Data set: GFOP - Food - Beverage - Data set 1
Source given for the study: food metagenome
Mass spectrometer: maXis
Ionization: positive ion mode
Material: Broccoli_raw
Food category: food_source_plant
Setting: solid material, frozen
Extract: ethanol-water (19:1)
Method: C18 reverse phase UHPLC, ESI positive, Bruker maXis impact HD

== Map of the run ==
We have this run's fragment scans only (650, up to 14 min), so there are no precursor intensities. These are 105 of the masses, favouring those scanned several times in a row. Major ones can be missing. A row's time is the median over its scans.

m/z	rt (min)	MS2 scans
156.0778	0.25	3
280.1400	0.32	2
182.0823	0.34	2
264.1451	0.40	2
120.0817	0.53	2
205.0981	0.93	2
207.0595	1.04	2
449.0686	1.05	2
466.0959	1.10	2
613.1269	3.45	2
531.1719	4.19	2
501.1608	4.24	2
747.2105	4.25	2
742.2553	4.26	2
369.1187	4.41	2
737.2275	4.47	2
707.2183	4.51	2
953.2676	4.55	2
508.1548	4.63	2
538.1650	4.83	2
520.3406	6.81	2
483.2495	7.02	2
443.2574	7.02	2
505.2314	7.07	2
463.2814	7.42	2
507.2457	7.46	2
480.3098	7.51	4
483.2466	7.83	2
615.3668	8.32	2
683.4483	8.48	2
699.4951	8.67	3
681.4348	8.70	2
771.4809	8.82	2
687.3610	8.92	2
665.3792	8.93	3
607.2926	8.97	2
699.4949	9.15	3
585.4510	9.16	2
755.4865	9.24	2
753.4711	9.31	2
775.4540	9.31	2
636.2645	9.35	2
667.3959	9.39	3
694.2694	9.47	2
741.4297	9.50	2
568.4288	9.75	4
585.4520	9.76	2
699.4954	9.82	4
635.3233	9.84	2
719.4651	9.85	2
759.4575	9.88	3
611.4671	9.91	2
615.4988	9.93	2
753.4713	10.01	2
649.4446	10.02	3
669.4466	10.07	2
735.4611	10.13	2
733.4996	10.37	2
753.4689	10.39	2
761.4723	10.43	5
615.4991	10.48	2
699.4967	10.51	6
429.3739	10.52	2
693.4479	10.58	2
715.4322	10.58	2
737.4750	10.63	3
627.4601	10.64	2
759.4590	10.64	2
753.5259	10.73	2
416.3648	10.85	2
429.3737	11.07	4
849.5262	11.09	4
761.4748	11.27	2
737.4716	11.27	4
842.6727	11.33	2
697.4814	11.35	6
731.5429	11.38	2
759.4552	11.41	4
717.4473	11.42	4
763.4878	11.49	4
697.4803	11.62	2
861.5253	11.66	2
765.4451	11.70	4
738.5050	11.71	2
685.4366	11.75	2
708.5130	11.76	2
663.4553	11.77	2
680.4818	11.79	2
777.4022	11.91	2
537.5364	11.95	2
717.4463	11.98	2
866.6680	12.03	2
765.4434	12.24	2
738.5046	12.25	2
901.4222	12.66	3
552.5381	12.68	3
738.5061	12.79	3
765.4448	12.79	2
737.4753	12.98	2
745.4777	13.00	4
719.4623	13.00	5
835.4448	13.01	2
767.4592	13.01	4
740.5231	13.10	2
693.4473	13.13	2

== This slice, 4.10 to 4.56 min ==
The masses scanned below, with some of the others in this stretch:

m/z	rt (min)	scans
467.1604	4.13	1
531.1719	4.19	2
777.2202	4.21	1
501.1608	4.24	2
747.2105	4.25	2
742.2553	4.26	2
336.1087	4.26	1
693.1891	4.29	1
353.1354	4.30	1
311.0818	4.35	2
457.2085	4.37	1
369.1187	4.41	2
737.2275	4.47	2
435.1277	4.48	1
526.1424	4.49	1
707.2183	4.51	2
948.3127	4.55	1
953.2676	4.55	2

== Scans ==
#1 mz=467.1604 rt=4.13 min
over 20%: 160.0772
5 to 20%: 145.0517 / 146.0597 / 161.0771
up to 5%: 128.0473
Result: [M+H]+ of C20H26N4O7S; probably gammaGluCys(4MeOI3M)Gly, COc1cccc2[nH]cc(CSCC(NC(=O)CCC(N)C(=O)O)C(=O)NCC(=O)O)c12 or a near isomer. Class: Carboxylic acids and derivatives.
Assigned peaks:
160.0772 C10H10NO+

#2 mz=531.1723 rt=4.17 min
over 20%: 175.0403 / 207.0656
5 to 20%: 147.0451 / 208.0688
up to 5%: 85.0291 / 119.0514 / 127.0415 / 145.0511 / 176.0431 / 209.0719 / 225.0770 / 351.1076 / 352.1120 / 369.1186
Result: The ion is C23H31O14+. Class: Cinnamic acids and derivatives.
Assigned peaks:
147.0451 C9H7O2+
175.0403 C10H7O3+
207.0656 C11H11O4+
225.0770 C11H13O5+
351.1076 C17H19O8+ (loss of C6H12O6)

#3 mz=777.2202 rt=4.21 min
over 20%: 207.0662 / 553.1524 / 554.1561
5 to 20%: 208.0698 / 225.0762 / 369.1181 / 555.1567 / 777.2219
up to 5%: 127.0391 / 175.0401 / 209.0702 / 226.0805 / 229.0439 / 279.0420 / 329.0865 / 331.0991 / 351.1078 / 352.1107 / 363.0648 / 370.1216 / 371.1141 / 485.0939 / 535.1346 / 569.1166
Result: C34H42NaO19+; most likely C34H42O19 as [M+Na]+. No structure assigned. Class: Cinnamic acids and derivatives.
Structure candidates for C34H42O19 [M+Na]+, most likely first:
21% 1,2-Disinapoylgentiobiose, COc1cc(C=CC(=O)OC2OC(COC3OC(CO)C(O)C(O)C3O)C(O)C(O)C2OC(=O)C=Cc2cc(OC)c(O)c(OC)c2)cc(OC)c1O
7% Sibiricose A4, COc1cc(C=CC(=O)OC2C(CO)OC(OC3(CO)OC(CO)C(O)C3OC(=O)C=Cc3cc(OC)c(O)c(OC)c3)C(O)C2O)cc(OC)c1O
6% COc1cc(C=CC(=O)OCC2OC(OCC3OC(OC(=O)C=Cc4cc(OC)c(O)c(OC)c4)C(O)C(O)C3O)C(O)C(O)C2O)cc(OC)c1O
4% COc1cc(C=CC(=O)OC2OC(COC3OC(CO)C(O)C(O)C3O)C(OC(=O)C=Cc3cc(OC)c(O)c(OC)c3)C(O)C2O)cc(OC)c1O
4% 3',6-Disinapoylsucrose, COc1cc(C=CC(=O)OCC2OC(OC3(CO)OC(CO)C(O)C3OC(=O)C=Cc3cc(OC)c(O)c(OC)c3)C(O)C(O)C2O)cc(OC)c1O
58% not listed
Assigned peaks:
207.0662 C11H11O4+
777.2219 precursor

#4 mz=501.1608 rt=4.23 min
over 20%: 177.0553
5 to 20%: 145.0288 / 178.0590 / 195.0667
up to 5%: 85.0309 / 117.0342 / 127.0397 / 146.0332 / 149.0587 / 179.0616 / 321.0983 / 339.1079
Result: C22H29O13+; most likely C22H30O14 as [M+H-H2O]+. No structure assigned. Class: Cinnamic acids and derivatives.
Structure candidates for C22H30O14 [M+H-H2O]+, most likely first:
8% Sibiricose A5, COc1cc(C=CC(=O)OC2C(O)C(CO)OC2(CO)OC2OC(CO)C(O)C(O)C2O)ccc1O
6% Arillatose B, COc1cc(C=CC(=O)OCC2OC(OC3(CO)OC(CO)C(O)C3O)C(O)C(O)C2O)ccc1O
86% not listed
Assigned peaks:
145.0288 C9H5O2+
177.0553 C10H9O3+
195.0667 C10H11O4+

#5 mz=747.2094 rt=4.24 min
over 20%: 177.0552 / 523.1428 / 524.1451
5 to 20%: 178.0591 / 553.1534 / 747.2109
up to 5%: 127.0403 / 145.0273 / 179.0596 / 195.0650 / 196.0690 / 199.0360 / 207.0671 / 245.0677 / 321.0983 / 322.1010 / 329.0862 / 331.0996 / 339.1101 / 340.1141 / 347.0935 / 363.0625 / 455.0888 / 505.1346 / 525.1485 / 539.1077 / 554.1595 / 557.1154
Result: C33H40NaO18+; most likely C33H40O18 as [M+Na]+. No structure assigned. Class: Cinnamic acids and derivatives.
Structure candidates for C33H40O18 [M+Na]+, most likely first:
14% 2-Feruloyl-1-sinapoylgentiobiose, COc1cc(C=CC(=O)OC2C(OC(=O)C=Cc3cc(OC)c(O)c(OC)c3)OC(COC3OC(CO)C(O)C(O)C3O)C(O)C2O)ccc1O
86% not listed
Assigned peaks:
177.0552 C10H9O3+
207.0671 C11H11O4+
747.2109 precursor

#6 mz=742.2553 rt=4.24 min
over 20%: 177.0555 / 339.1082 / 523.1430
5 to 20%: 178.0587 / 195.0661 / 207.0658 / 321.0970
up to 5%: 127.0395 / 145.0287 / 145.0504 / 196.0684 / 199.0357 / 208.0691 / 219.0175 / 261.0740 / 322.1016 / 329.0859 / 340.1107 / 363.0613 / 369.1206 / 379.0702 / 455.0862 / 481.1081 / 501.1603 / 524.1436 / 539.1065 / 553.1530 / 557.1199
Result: Appears at about the same time as scan 5, and together they fit one molecule, C33H40O18, as [M+Na]+ there and [M+NH4]+ here. [M+NH4]+ of C33H40O18; a weak lead is COc1cc(C=CC(=O)OC2OC(COC3OC(COC(=O)C=Cc4cc(OC)c(O)c(OC)c4)C(O)C(O)C3O)C(O)C(O)C2O)ccc1O or something close to it.
Assigned peaks:
177.0555 C10H9O3+
195.0661 C10H11O4+
207.0658 C11H11O4+
321.0970 C16H17O7+
339.1082 C16H19O8+
501.1603 C22H29O13+
523.1430 C24H27O13+

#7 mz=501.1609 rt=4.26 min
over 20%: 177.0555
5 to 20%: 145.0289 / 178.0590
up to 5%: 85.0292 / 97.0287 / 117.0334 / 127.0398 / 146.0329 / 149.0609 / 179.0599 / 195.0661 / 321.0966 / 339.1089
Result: C22H29O13+; most likely C22H30O14 as [M+H-H2O]+. No structure assigned. Class: Cinnamic acids and derivatives.
Structure candidates for C22H30O14 [M+H-H2O]+, most likely first:
8% Sibiricose A5, COc1cc(C=CC(=O)OC2C(O)C(CO)OC2(CO)OC2OC(CO)C(O)C(O)C2O)ccc1O
6% Arillatose B, COc1cc(C=CC(=O)OCC2OC(OC3(CO)OC(CO)C(O)C3O)C(O)C(O)C2O)ccc1O
86% not listed
Assigned peaks:
145.0289 C9H5O2+
177.0555 C10H9O3+
195.0661 C10H11O4+

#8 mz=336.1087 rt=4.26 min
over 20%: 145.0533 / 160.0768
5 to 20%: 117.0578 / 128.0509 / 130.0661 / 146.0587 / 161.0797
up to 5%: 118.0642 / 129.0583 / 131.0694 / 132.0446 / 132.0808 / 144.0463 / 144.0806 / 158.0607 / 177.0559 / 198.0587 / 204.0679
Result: [M+H]+ of C16H17NO7; a weak lead is COn1cc(CC2(O)C(=O)OC3C(O)COC32O)c2ccccc21 or something close to it.
Assigned peaks:
128.0509 C9H6N+
130.0661 C9H8N+
160.0768 C10H10NO+ (loss of C6H8O6)

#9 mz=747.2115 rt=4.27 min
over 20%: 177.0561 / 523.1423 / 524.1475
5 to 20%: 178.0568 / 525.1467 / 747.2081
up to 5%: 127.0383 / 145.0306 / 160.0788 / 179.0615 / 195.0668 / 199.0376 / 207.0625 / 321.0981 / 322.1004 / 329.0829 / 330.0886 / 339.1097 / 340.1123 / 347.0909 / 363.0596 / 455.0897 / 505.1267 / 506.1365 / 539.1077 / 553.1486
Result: Elutes with scan 6, and the two masses fit one molecule, C33H40O18, as [M+NH4]+ there and [M+Na]+ here. That would make the ion C33H40NaO18+.
Structure candidates for C33H40O18 [M+Na]+, most likely first:
14% 2-Feruloyl-1-sinapoylgentiobiose, COc1cc(C=CC(=O)OC2C(OC(=O)C=Cc3cc(OC)c(O)c(OC)c3)OC(COC3OC(CO)C(O)C(O)C3O)C(O)C2O)ccc1O
86% not listed
Assigned peaks:
177.0561 C10H9O3+
195.0668 C10H11O4+
747.2081 precursor

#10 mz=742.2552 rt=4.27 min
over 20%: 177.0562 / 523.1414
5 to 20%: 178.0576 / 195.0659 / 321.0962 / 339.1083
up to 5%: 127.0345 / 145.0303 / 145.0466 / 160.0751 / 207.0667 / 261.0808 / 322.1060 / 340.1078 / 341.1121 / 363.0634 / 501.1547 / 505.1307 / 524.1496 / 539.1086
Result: Comes out with scan 5, and the two masses fit one molecule, C33H40O18, as [M+Na]+ there and [M+NH4]+ here. The ion is then C33H44NO18+.
Assigned peaks:
177.0562 C10H9O3+
195.0659 C10H11O4+
207.0667 C11H11O4+
321.0962 C16H17O7+
339.1083 C16H19O8+

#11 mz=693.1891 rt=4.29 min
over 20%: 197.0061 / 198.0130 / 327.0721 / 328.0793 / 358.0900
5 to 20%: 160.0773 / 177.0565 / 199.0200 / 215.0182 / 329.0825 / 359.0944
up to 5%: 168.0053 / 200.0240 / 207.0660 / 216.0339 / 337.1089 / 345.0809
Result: Comes out with scan 8, and together they fit one molecule, C16H17NO7, as [M+H]+ there and [2M+Na]+ here. That would make the ion C32H34N2NaO14+.
Assigned peaks:
160.0773 C10H10NO+
177.0565 C10H9O3+

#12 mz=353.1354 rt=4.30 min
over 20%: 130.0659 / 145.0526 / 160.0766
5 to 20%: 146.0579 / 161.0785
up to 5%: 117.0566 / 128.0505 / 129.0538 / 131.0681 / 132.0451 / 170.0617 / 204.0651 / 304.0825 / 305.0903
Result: Elutes with scan 8, and the two masses fit one molecule, C16H17NO7, as [M+H]+ there and [M+NH4]+ here. The ion is then C16H21N2O7+.
Assigned peaks:
117.0566 C5H9O3+
130.0659 C9H8N+
132.0451 C8H6NO+
160.0766 C10H10NO+ (loss of C6H11NO6)

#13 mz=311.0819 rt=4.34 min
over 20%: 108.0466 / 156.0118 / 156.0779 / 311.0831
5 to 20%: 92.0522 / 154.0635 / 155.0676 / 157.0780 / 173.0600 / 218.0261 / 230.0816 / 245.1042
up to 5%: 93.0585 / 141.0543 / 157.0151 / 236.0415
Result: Likely Sulfadimethoxine, COc1cc(NS(=O)(=O)c2ccc(N)cc2)nc(OC)n1 (C12H14N4O4S, [M+H]+). Class: Benzene and substituted derivatives.
Structure candidates for C12H14N4O4S [M+H]+, most likely first:
79% Sulfadimethoxine, COc1cc(NS(=O)(=O)c2ccc(N)cc2)nc(OC)n1
9% sulphamoprine, COc1cc(OC)nc(NS(=O)(=O)c2ccc(N)cc2)n1
5% Sulfadoxine, COc1ncnc(NS(=O)(=O)c2ccc(N)cc2)c1OC
7% not listed
Assigned peaks:
92.0522 C3H10NS+
141.0543 C7H9O3+ (loss of C5H6N4OS)
156.0118 C6H6NO2S+ (loss of C6H9N3O2)
156.0779 C6H10N3O2+ (loss of C6H5NO2S)
157.0780 C10H9N2+ (loss of C2H6N2O4S)
245.1042 C12H13N4O2+ (loss of H2O2S)
311.0831 precursor

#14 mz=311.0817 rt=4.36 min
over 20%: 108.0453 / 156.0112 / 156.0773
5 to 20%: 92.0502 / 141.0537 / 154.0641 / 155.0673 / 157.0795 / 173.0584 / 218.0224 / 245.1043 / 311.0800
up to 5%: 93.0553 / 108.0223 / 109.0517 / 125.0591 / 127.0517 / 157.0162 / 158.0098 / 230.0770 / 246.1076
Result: Likely Sulfadimethoxine, COc1cc(NS(=O)(=O)c2ccc(N)cc2)nc(OC)n1 (C12H14N4O4S, [M+H]+).
Structure candidates for C12H14N4O4S [M+H]+, most likely first:
79% Sulfadimethoxine, COc1cc(NS(=O)(=O)c2ccc(N)cc2)nc(OC)n1
9% sulphamoprine, COc1cc(OC)nc(NS(=O)(=O)c2ccc(N)cc2)n1
5% Sulfadoxine, COc1ncnc(NS(=O)(=O)c2ccc(N)cc2)c1OC
7% not listed
Assigned peaks:
92.0502 C6H6N+
108.0453 C6H6NO+
156.0112 C6H6NO2S+ (loss of C6H9N3O2)
156.0773 C6H10N3O2+ (loss of C6H5NO2S)
173.0584 C6H9N2O4+ (loss of C6H6N2S)
245.1043 C12H13N4O2+ (loss of H2O2S)
311.0800 precursor

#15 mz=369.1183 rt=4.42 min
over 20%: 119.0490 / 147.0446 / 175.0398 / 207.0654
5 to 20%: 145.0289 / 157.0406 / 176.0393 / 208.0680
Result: The ion is C17H21O9+. Class: Cinnamic acids and derivatives.
Assigned peaks:
119.0490 C8H7O+
145.0289 C9H5O2+
147.0446 C9H7O2+
175.0398 C10H7O3+ (loss of C7H14O6)
207.0654 C11H11O4+ (loss of C6H10O5)

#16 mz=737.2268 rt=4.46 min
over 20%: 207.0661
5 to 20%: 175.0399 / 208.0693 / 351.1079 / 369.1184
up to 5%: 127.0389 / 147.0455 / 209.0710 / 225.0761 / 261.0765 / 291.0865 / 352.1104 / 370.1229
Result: C34H41O18+; most likely C34H42O19 as [M+H-H2O]+. No structure assigned. Class: Cinnamic acids and derivatives.
Structure candidates for C34H42O19 [M+H-H2O]+, most likely first:
6% 1,2-Disinapoylgentiobiose, COc1cc(C=CC(=O)OC2OC(COC3OC(CO)C(O)C(O)C3O)C(O)C(O)C2OC(=O)C=Cc2cc(OC)c(O)c(OC)c2)cc(OC)c1O
6% 3',6-Disinapoylsucrose, COc1cc(C=CC(=O)OCC2OC(OC3(CO)OC(CO)C(O)C3OC(=O)C=Cc3cc(OC)c(O)c(OC)c3)C(O)C(O)C2O)cc(OC)c1O
3% COc1cc(C=CC(=O)OCC2OC(CO)(OC3OC(CO)C(O)C(OC(=O)C=Cc4cc(OC)c(O)c(OC)c4)C3O)C(O)C2O)cc(OC)c1O
85% not listed
Assigned peaks:
175.0399 C10H7O3+
207.0661 C11H11O4+
351.1079 C17H19O8+
369.1184 C17H21O9+

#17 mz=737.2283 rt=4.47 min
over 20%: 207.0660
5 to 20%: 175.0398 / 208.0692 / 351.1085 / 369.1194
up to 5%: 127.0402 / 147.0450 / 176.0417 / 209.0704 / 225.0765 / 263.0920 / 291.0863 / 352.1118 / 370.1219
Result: C34H41O18+; most likely C34H42O19 as [M+H-H2O]+. No structure assigned. Class: Cinnamic acids and derivatives.
Structure candidates for C34H42O19 [M+H-H2O]+, most likely first:
6% 1,2-Disinapoylgentiobiose, COc1cc(C=CC(=O)OC2OC(COC3OC(CO)C(O)C(O)C3O)C(O)C(O)C2OC(=O)C=Cc2cc(OC)c(O)c(OC)c2)cc(OC)c1O
6% 3',6-Disinapoylsucrose, COc1cc(C=CC(=O)OCC2OC(OC3(CO)OC(CO)C(O)C3OC(=O)C=Cc3cc(OC)c(O)c(OC)c3)C(O)C(O)C2O)cc(OC)c1O
3% COc1cc(C=CC(=O)OCC2OC(CO)(OC3OC(CO)C(O)C(OC(=O)C=Cc4cc(OC)c(O)c(OC)c4)C3O)C(O)C2O)cc(OC)c1O
85% not listed
Assigned peaks:
175.0398 C10H7O3+
207.0660 C11H11O4+
351.1085 C17H19O8+
369.1194 C17H21O9+

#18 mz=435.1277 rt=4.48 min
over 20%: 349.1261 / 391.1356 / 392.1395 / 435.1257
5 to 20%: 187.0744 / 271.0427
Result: C19H24NaO10+; most likely C19H24O10 as [M+Na]+. No structure assigned.
Structure candidates for C19H24O10 [M+Na]+, most likely first:
45% C=CCc1ccc(OC2OC(COC(=O)CC(=O)O)C(O)C(O)C2O)c(OC)c1
55% not listed
Assigned peaks:
187.0744 C10H12NaO2+
271.0427 C9H12NaO8+ (loss of C10H12O2)
349.1261 C16H22NaO7+ (loss of C3H2O3)
391.1356 C18H24NaO8+ (loss of CO2)
435.1257 precursor

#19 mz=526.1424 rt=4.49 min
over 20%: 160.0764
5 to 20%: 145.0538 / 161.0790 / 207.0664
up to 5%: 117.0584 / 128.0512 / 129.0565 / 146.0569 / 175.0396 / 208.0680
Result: Not annotated.

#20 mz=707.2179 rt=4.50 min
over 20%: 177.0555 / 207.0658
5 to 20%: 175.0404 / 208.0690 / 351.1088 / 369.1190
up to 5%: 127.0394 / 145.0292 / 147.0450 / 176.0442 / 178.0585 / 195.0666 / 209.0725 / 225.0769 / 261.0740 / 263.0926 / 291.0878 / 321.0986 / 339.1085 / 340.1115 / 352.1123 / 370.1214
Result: The ion is C33H39O17+. Class: Cinnamic acids and derivatives.
Structure candidates for C33H40O18 [M+H-H2O]+, most likely first:
6% 2-Feruloyl-1-sinapoylgentiobiose, COc1cc(C=CC(=O)OC2C(OC(=O)C=Cc3cc(OC)c(O)c(OC)c3)OC(COC3OC(CO)C(O)C(O)C3O)C(O)C2O)ccc1O
4% Arillanin A, COc1cc(C=CC(=O)OC2C(O)C(CO)OC2(CO)OC2OC(COC(=O)C=Cc3cc(OC)c(O)c(OC)c3)C(O)C(O)C2O)ccc1O
3% COc1cc(C=CC(=O)OC2C(O)C(CO)OC(OC3(CO)OC(COC(=O)C=Cc4cc(OC)c(O)c(OC)c4)C(O)C3O)C2O)ccc1O
87% not listed
Assigned peaks:
127.0394 C6H7O3+
175.0404 C10H7O3+
177.0555 C10H9O3+
207.0658 C11H11O4+
351.1088 C17H19O8+
369.1190 C17H21O9+

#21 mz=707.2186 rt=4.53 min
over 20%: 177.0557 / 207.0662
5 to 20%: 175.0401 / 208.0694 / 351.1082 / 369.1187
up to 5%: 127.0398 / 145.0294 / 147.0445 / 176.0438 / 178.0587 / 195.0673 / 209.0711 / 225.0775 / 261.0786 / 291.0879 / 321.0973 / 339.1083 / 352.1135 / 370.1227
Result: The ion is C33H39O17+. Class: Cinnamic acids and derivatives.
Structure candidates for C33H40O18 [M+H-H2O]+, most likely first:
6% 2-Feruloyl-1-sinapoylgentiobiose, COc1cc(C=CC(=O)OC2C(OC(=O)C=Cc3cc(OC)c(O)c(OC)c3)OC(COC3OC(CO)C(O)C(O)C3O)C(O)C2O)ccc1O
4% Arillanin A, COc1cc(C=CC(=O)OC2C(O)C(CO)OC2(CO)OC2OC(COC(=O)C=Cc3cc(OC)c(O)c(OC)c3)C(O)C(O)C2O)ccc1O
3% COc1cc(C=CC(=O)OC2C(O)C(CO)OC(OC3(CO)OC(COC(=O)C=Cc4cc(OC)c(O)c(OC)c4)C(O)C3O)C2O)ccc1O
87% not listed
Assigned peaks:
127.0398 C6H7O3+
175.0401 C10H7O3+
177.0557 C10H9O3+
207.0662 C11H11O4+
351.1082 C17H19O8+
369.1187 C17H21O9+

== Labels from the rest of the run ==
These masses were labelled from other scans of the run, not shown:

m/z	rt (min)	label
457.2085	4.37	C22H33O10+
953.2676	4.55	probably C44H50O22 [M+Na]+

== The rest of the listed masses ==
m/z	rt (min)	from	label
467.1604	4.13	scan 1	likely gammaGluCys(4MeOI3M)Gly or an isomer, C20H26N4O7S [M+H]+
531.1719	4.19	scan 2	C23H31O14+
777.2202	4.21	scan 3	probably C34H42O19 [M+Na]+
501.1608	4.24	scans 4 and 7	probably C22H30O14 [M+H-H2O]+
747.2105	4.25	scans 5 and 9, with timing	probably [M+Na]+ of the molecule that gives 742.2553 (C33H40O18)
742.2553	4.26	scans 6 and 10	tentatively COc1cc(C=CC(=O)OC2OC(COC3OC(COC(=O)C=Cc4cc(OC)c(O)c(OC)c4)C(O)C(O)C3O)C(O)C(O)C2O)ccc1O or an isomer, C33H40O18 [M+NH4]+
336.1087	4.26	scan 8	tentatively COn1cc(CC2(O)C(=O)OC3C(O)COC32O)c2ccccc21 or an isomer, C16H17NO7 [M+H]+
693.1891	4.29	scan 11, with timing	probably [2M+Na]+ of the molecule that gives 336.1087 (tentatively COn1cc(CC2(O)C(=O)OC3C(O)COC32O)c2ccccc21 or an isomer)
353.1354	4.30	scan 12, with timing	probably [M+NH4]+ of the molecule that gives 336.1087 (tentatively COn1cc(CC2(O)C(=O)OC3C(O)COC32O)c2ccccc21 or an isomer)
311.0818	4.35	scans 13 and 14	likely Sulfadimethoxine, C12H14N4O4S [M+H]+, often an added standard
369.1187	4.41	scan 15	C17H21O9+
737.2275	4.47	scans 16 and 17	probably C34H42O19 [M+H-H2O]+
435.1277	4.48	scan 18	probably C19H24O10 [M+Na]+
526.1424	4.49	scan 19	not assigned
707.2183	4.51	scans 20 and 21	C33H39O17+
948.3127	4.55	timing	probably [M+NH4]+ of the molecule that gives 953.2676 (C44H50O22)

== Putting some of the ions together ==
- At 4.26 min, 2 masses probably come from one molecule, tentatively COc1cc(C=CC(=O)OC2OC(COC3OC(COC(=O)C=Cc4cc(OC)c(O)c(OC)c4)C(O)C(O)C3O)C(O)C(O)C2O)ccc1O or an isomer (C33H40O18): 742.2553 [M+NH4]+ and 747.2105 [M+Na]+.
- At 4.26 min, 3 masses probably come from one molecule, tentatively COn1cc(CC2(O)C(=O)OC3C(O)COC32O)c2ccccc21 or an isomer (C16H17NO7): 336.1087 [M+H]+, 353.1354 [M+NH4]+ and 693.1891 [2M+Na]+.
- At 4.55 min, 2 masses probably come from one molecule, C44H50O22: 953.2676 [M+Na]+ and 948.3127 [M+NH4]+.